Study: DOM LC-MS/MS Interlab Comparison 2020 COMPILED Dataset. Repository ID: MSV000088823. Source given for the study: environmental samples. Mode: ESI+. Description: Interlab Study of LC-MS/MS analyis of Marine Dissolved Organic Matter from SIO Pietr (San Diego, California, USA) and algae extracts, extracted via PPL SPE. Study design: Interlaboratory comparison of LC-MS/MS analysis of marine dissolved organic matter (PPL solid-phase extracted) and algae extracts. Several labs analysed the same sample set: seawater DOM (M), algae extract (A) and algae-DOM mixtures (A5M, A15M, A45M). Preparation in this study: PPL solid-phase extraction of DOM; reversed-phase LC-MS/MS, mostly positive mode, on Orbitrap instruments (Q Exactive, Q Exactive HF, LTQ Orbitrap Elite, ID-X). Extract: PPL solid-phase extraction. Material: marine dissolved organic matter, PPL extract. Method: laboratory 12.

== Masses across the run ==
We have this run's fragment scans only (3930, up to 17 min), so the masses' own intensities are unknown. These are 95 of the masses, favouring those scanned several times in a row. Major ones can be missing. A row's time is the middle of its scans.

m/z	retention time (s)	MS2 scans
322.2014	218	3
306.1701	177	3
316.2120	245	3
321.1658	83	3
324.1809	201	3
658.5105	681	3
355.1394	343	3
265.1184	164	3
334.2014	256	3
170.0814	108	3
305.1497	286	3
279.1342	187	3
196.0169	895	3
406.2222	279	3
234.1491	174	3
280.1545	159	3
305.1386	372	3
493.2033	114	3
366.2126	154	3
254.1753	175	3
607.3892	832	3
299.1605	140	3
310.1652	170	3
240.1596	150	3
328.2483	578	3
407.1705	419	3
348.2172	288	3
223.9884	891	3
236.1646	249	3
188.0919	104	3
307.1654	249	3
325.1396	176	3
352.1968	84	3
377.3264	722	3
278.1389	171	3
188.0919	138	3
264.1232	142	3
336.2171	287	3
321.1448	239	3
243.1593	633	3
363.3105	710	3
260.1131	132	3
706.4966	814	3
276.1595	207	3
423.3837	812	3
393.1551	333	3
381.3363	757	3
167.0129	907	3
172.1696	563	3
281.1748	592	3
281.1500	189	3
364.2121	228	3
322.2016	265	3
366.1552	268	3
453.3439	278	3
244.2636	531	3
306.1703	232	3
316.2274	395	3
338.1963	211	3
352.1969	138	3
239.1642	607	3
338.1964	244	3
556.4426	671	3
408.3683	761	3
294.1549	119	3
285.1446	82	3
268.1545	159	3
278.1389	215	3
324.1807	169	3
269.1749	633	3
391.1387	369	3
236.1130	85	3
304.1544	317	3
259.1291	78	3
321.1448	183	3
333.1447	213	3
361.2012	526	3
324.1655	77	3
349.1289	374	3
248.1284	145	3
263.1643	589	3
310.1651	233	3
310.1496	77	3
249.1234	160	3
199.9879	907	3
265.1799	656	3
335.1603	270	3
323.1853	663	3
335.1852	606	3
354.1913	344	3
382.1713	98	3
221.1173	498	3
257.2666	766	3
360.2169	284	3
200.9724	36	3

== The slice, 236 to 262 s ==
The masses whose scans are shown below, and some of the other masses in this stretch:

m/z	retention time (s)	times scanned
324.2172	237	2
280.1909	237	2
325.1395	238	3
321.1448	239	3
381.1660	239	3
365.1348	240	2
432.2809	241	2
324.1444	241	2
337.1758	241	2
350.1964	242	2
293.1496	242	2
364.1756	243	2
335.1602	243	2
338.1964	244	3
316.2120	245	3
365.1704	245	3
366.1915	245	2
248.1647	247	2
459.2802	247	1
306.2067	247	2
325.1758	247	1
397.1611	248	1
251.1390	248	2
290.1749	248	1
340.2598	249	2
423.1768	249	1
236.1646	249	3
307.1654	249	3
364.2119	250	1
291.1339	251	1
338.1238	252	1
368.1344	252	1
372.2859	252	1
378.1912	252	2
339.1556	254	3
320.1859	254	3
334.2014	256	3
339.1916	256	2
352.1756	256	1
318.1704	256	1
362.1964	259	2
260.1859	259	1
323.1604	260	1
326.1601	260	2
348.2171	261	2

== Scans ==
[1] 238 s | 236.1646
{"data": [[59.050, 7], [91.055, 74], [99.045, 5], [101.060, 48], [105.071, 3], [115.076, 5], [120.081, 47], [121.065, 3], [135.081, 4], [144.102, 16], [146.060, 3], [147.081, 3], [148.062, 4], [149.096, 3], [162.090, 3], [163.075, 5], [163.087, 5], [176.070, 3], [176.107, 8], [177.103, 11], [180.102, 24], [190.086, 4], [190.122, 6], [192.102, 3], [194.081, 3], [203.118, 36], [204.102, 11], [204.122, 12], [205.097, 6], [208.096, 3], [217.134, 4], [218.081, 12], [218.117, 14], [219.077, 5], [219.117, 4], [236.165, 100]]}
Likely formula C14H21NO2 ([M+H]+, ion C14H22NO2+).
Fragment ions:
59.050 C3H7O+
91.055 C7H7+
99.045 C5H7O2+
101.060 C5H9O2+
105.071 C8H9+
115.076 C6H11O2+
120.081 C8H10N+
121.065 C8H9O+
135.081 C9H11O+
144.102 C7H14NO2+
147.081 C10H11O+
149.096 C10H13O+
163.075 C10H11O2+
176.107 C11H14NO+
180.102 C10H14NO2+
236.165 C14H22NO2+ (precursor)

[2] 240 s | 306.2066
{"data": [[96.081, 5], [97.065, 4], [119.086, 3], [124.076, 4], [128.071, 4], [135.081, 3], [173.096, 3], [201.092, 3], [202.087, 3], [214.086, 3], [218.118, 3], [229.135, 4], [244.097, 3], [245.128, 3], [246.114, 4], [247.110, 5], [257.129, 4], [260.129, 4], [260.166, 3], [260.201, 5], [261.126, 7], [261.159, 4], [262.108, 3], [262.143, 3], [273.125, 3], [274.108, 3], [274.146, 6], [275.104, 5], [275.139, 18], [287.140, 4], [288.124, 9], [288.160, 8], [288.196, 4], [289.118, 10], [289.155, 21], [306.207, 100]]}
Best ion formula, uncertain: C18H28NO3+.

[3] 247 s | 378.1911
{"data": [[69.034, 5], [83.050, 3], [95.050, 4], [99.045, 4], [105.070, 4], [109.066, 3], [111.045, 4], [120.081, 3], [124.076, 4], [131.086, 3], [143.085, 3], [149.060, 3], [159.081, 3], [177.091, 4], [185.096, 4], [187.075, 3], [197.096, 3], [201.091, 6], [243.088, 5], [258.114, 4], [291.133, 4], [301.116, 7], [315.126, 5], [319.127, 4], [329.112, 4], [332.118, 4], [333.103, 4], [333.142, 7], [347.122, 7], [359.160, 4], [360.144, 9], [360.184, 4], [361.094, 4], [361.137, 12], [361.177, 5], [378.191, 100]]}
Ion formula C20H28NO6+; adduct and structure open.

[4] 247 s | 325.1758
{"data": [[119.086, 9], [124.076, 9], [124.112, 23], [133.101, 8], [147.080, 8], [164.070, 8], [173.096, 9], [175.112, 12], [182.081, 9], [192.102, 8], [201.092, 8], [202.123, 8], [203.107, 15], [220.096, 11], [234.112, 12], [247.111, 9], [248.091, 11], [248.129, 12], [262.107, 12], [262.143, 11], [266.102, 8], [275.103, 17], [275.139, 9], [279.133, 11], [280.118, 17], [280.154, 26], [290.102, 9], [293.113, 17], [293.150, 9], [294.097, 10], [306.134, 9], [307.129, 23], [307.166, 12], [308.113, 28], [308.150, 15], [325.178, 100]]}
Ion formula C16H25N2O5+; adduct and structure open. Another ion of the same compound would help confirm this.
Fragment ions:
119.086 C9H11+
124.076 C7H10NO+
124.112 C8H14N+
147.080 C10H11O+
164.070 C9H10NO2+
173.096 C12H13O+
175.112 C12H15O+
192.102 C11H14NO2+
201.092 C13H13O2+
202.123 C13H16NO+
203.107 C13H15O2+
234.112 C13H16NO3+
248.129 C14H18NO3+
262.107 C14H16NO4+
280.118 C14H18NO5+
280.154 C15H22NO4+
293.150 C15H21N2O4+
307.166 C16H23N2O4+
308.150 C16H22NO5+
325.178 C16H25N2O5+ (precursor)

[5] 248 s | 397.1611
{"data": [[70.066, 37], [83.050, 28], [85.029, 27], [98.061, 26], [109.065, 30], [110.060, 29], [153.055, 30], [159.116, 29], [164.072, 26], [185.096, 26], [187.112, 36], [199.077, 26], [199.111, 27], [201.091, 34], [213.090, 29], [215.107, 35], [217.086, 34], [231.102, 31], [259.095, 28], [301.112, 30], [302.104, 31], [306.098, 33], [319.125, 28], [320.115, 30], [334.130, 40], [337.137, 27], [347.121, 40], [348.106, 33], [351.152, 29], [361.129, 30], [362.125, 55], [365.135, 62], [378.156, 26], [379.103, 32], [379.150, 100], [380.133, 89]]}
Mass differences fit CH4O to 365.135, H2O + NH3 to 362.125, C3H9NO2 to 306.098. Low-mass fragments fit 153.055 C8H9O3+, 110.060 C6H8NO+, 109.065 C7H9O+, 98.061 C5H8NO+, 85.029 C4H5O2+, 83.050 C5H7O+.

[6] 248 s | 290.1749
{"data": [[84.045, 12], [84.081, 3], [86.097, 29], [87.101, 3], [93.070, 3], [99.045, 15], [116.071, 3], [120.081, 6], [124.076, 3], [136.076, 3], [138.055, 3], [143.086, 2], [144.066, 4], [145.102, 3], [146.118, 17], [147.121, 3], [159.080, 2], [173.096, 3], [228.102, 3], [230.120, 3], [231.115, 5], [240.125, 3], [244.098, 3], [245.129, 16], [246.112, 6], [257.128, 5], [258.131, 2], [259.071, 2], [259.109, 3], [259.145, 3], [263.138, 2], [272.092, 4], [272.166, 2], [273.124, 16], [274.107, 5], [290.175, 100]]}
Best ion formula, uncertain: C17H24NO3+. This scan alone may not settle the call.
Fragment ions:
84.045 C4H6NO+
84.081 C5H10N+
86.097 C5H12N+
93.070 C7H9+
99.045 C5H7O2+
116.071 C5H10NO2+
120.081 C8H10N+
124.076 C7H10NO+
136.076 C8H10NO+
138.055 C7H8NO2+
143.086 C11H11+
144.066 C6H10NO3+
145.102 C11H13+
146.118 C7H16NO2+
159.080 C11H11O+
173.096 C12H13O+
228.102 C14H14NO2+
272.166 C17H22NO2+
290.175 C17H24NO3+ (precursor)

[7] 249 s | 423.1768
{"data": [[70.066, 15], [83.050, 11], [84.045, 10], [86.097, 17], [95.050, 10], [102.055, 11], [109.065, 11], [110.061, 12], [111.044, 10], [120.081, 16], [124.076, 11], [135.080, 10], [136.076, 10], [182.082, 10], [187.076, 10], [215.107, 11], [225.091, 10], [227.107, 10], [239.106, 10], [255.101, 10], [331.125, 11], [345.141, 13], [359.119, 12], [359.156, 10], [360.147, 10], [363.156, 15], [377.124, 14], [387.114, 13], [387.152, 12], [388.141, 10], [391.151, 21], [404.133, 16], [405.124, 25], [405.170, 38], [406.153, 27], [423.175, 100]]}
Mass differences fit CH4O to 391.151, H2O + NH3 to 388.141, C2H4O2 to 363.156. Low-mass fragments fit 136.076 C8H10NO+, 124.076 C7H10NO+, 120.081 C8H10N+, 111.044 C6H7O2+, 110.061 C6H8NO+, 109.065 C7H9O+, 102.055 C4H8NO2+, 95.050 C6H7O+, 86.097 C5H12N+, 84.045 C4H6NO+, 83.050 C5H7O+.

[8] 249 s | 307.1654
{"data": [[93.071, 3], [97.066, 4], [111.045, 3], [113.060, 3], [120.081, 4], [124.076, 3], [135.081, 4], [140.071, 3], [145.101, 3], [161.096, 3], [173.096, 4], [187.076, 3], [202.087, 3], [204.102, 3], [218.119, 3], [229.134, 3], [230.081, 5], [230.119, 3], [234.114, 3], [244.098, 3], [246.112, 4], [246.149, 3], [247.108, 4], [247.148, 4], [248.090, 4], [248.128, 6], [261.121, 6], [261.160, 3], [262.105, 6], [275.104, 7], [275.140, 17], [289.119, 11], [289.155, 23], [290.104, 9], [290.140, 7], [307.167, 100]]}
Ion formula C16H23N2O4+; adduct and structure open.
Fragment ions:
93.071 C7H9+
97.066 C6H9O+
111.045 C6H7O2+
113.060 C6H9O2+
120.081 C8H10N+
124.076 C7H10NO+
135.081 C9H11O+
140.071 C7H10NO2+
145.101 C11H13+
161.096 C11H13O+
173.096 C12H13O+
187.076 C12H11O2+
202.087 C12H12NO2+
204.102 C12H14NO2+
218.119 C13H16NO2+
229.134 C14H17N2O+
230.119 C14H16NO2+
234.114 C13H16NO3+
244.098 C14H14NO3+
246.149 C15H20NO2+
247.108 C13H15N2O3+
248.128 C14H18NO3+
261.160 C15H21N2O2+
275.140 C15H19N2O3+
289.155 C16H21N2O3+
290.140 C16H20NO4+
307.167 C16H23N2O4+ (precursor)

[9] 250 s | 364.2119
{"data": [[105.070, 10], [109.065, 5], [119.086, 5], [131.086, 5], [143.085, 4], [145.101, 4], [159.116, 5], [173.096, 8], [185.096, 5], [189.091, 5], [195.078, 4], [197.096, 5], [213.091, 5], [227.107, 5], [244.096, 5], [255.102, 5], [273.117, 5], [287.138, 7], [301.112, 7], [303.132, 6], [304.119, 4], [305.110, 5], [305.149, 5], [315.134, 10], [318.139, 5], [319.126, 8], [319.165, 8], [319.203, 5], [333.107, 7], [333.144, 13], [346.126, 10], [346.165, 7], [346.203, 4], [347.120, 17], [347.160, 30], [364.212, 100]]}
Likely formula C20H26O5 ([M+NH4]+, ion C20H30NO5+).

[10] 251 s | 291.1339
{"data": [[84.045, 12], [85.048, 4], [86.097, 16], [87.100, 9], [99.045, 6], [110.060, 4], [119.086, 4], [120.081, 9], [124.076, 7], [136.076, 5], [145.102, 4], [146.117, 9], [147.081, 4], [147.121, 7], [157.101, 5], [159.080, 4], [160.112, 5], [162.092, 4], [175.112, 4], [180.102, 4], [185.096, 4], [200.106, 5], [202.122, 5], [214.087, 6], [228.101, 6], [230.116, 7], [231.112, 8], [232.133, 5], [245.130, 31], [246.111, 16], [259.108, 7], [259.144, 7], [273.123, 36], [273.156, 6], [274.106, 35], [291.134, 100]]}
Ion formula C15H19N2O4+; adduct and structure open.

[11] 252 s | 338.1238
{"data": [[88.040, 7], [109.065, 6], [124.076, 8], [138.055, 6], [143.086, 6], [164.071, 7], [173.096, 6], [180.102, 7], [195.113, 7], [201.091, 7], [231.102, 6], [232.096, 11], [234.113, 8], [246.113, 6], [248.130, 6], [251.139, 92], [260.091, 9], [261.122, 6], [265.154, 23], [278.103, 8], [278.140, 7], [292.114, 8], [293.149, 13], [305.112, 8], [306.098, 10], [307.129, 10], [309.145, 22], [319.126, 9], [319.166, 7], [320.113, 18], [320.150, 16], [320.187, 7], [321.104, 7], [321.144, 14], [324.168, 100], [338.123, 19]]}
Ion formula C16H20NO7+; adduct and structure open. This scan alone may not settle the call.

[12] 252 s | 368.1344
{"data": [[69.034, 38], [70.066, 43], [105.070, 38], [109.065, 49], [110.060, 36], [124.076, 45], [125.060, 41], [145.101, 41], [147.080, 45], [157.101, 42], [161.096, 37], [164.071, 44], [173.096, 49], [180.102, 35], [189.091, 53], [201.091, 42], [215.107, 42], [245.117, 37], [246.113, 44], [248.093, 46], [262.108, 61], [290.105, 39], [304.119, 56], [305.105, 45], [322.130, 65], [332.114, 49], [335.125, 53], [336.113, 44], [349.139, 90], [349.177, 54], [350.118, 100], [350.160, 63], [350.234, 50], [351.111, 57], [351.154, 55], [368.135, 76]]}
Ion formula C17H22NO8+; adduct and structure open. This scan alone may not settle the call.
Fragment ions:
69.034 C4H5O+
70.066 C4H8N+
105.070 C8H9+
109.065 C7H9O+
110.060 C6H8NO+
124.076 C7H10NO+
125.060 C7H9O2+
145.101 C11H13+
147.080 C10H11O+
157.101 C12H13+
164.071 C9H10NO2+
173.096 C12H13O+
180.102 C10H14NO2+
189.091 C12H13O2+
201.091 C13H13O2+
215.107 C14H15O2+
246.113 C14H16NO3+
248.093 C13H14NO4+
262.108 C14H16NO4+
304.119 C16H18NO5+
322.130 C16H20NO6+
332.114 C17H18NO6+
368.135 C17H22NO8+ (precursor)

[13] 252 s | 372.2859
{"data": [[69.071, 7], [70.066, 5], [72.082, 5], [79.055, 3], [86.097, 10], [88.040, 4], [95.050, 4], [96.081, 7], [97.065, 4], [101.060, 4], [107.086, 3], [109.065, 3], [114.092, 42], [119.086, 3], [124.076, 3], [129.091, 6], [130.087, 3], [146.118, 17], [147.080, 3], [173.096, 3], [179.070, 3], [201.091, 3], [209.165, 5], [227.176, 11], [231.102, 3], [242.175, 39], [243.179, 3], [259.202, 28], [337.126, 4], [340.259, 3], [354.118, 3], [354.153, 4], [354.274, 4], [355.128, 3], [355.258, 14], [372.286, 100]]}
Likely formula C19H37N3O4 ([M+H]+, ion C19H38N3O4+).
Fragment ions:
69.071 C5H9+
70.066 C4H8N+
72.082 C4H10N+
79.055 C6H7+
86.097 C5H12N+
88.040 C3H6NO2+
95.050 C6H7O+
96.081 C6H10N+
97.065 C6H9O+
101.060 C5H9O2+
107.086 C8H11+
109.065 C7H9O+
114.092 C6H12NO+
119.086 C9H11+
124.076 C7H10NO+
129.091 C7H13O2+
130.087 C6H12NO2+
146.118 C7H16NO2+
147.080 C10H11O+
173.096 C12H13O+
201.091 C13H13O2+
209.165 C12H21N2O+
227.176 C12H23N2O2+
259.202 C13H27N2O3+
372.286 C19H38N3O4+ (precursor)

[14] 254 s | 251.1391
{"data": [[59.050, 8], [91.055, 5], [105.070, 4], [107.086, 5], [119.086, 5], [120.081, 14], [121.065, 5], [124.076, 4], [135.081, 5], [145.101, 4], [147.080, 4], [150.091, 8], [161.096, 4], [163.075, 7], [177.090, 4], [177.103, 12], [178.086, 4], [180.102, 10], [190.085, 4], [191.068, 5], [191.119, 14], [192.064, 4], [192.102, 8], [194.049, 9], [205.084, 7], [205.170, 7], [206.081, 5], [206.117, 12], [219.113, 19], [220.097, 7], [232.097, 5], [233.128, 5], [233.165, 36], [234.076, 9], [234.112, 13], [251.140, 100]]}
Best ion formula, uncertain: C13H19N2O3+.
Fragment ions:
59.050 C3H7O+
91.055 C7H7+
105.070 C8H9+
107.086 C8H11+
119.086 C9H11+
120.081 C8H10N+
121.065 C8H9O+
124.076 C7H10NO+
135.081 C9H11O+
145.101 C11H13+
147.080 C10H11O+
150.091 C9H12NO+
161.096 C11H13O+
163.075 C10H11O2+
177.103 C10H13N2O+
180.102 C10H14NO2+
191.119 C11H15N2O+
192.102 C11H14NO2+
206.117 C12H16NO2+
219.113 C12H15N2O2+
220.097 C12H14NO3+
234.112 C13H16NO3+
251.140 C13H19N2O3+ (precursor)

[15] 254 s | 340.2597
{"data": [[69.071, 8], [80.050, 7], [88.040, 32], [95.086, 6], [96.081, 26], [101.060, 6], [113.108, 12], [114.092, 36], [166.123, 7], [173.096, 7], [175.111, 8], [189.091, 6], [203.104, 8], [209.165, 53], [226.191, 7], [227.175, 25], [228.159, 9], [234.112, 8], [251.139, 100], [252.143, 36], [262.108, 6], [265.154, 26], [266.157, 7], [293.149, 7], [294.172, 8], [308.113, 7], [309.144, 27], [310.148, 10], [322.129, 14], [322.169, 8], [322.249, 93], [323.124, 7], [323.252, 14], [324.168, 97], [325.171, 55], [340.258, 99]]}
Best ion formula, uncertain: C18H34N3O3+. This scan alone may not settle the call.

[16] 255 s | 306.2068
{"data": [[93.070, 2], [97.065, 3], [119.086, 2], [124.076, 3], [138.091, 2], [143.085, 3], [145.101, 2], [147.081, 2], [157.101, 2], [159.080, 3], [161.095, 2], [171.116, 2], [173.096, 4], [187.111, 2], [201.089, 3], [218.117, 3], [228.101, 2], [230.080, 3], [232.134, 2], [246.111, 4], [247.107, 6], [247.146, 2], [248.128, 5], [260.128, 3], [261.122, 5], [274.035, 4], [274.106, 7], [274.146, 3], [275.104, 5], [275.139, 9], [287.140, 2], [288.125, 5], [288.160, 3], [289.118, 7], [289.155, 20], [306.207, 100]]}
Ion formula C18H28NO3+; adduct and structure open. This scan alone may not settle the call.

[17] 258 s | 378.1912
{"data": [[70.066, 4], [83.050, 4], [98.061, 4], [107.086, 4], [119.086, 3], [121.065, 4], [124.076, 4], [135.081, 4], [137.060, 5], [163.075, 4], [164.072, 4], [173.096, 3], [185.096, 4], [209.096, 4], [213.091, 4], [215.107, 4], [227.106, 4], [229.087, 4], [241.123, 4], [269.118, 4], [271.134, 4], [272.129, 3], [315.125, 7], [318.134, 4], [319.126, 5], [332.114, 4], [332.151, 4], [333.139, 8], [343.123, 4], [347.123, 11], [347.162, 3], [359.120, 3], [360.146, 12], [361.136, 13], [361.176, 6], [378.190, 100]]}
Ion formula C20H28NO6+; adduct and structure open.

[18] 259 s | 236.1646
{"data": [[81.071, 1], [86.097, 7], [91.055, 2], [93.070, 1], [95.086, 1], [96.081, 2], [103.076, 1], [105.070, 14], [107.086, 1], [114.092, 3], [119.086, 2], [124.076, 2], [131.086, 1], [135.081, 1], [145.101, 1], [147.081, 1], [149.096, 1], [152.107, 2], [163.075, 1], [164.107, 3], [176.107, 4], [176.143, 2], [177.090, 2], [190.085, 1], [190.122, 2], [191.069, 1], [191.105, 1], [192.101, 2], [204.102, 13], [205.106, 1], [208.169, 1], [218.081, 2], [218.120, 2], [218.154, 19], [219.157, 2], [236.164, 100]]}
Ion formula C14H22NO2+; adduct and structure open.
Fragment ions:
81.071 C6H9+
86.097 C5H12N+
91.055 C7H7+
93.070 C7H9+
95.086 C7H11+
96.081 C6H10N+
103.076 C5H11O2+
105.070 C8H9+
107.086 C8H11+
114.092 C6H12NO+
119.086 C9H11+
124.076 C7H10NO+
131.086 C10H11+
135.081 C9H11O+
145.101 C11H13+
147.081 C10H11O+
149.096 C10H13O+
152.107 C9H14NO+
163.075 C10H11O2+
164.107 C10H14NO+
176.107 C11H14NO+
176.143 C12H18N+
190.122 C12H16NO+
218.154 C14H20NO+
236.164 C14H22NO2+ (precursor)

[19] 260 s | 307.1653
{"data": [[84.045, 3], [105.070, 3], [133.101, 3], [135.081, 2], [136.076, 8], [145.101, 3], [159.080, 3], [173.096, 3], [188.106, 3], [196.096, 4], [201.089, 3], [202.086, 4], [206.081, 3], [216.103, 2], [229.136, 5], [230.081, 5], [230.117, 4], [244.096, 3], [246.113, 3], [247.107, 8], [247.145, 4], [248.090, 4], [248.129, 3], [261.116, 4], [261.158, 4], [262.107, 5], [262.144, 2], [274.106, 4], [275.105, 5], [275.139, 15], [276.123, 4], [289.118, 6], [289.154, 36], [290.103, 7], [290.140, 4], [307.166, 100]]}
Ion formula C16H23N2O4+; adduct and structure open. This scan alone may not settle the call.

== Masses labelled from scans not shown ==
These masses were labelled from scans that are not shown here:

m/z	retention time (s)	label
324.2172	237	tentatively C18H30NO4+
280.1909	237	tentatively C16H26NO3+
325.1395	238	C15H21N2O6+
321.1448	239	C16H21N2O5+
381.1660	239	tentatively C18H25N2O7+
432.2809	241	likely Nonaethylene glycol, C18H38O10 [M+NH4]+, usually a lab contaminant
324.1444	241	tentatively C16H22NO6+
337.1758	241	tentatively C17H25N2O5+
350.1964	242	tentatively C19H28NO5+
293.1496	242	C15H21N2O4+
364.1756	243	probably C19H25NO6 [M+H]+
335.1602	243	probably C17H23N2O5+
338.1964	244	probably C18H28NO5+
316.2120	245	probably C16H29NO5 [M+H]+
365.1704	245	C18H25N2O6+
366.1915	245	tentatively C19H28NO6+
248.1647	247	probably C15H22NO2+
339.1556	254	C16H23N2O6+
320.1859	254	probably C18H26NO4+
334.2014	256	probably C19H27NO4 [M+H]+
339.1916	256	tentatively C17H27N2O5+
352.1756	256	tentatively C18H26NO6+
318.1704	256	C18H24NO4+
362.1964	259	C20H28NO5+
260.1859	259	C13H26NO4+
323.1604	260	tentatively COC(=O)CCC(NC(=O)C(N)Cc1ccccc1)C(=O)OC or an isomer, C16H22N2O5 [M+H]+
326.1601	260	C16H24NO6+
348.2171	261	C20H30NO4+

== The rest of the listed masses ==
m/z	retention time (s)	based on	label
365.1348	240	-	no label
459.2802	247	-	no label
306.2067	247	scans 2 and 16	tentatively C18H28NO3+
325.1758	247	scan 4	probably C16H25N2O5+
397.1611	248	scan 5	no label
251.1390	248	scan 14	tentatively C13H19N2O3+
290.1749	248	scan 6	tentatively C17H24NO3+
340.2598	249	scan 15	tentatively C18H34N3O3+
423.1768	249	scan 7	no label
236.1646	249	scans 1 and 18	probably C14H21NO2 [M+H]+
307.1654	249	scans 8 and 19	C16H23N2O4+
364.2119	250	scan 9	probably C20H26O5 [M+NH4]+
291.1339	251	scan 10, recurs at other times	probably C15H19N2O4+ (perhaps background, or a peak's tail)
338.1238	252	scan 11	probably C16H20NO7+
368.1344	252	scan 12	probably C17H22NO8+
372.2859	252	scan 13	probably C19H37N3O4 [M+H]+
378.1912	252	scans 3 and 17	probably C20H28NO6+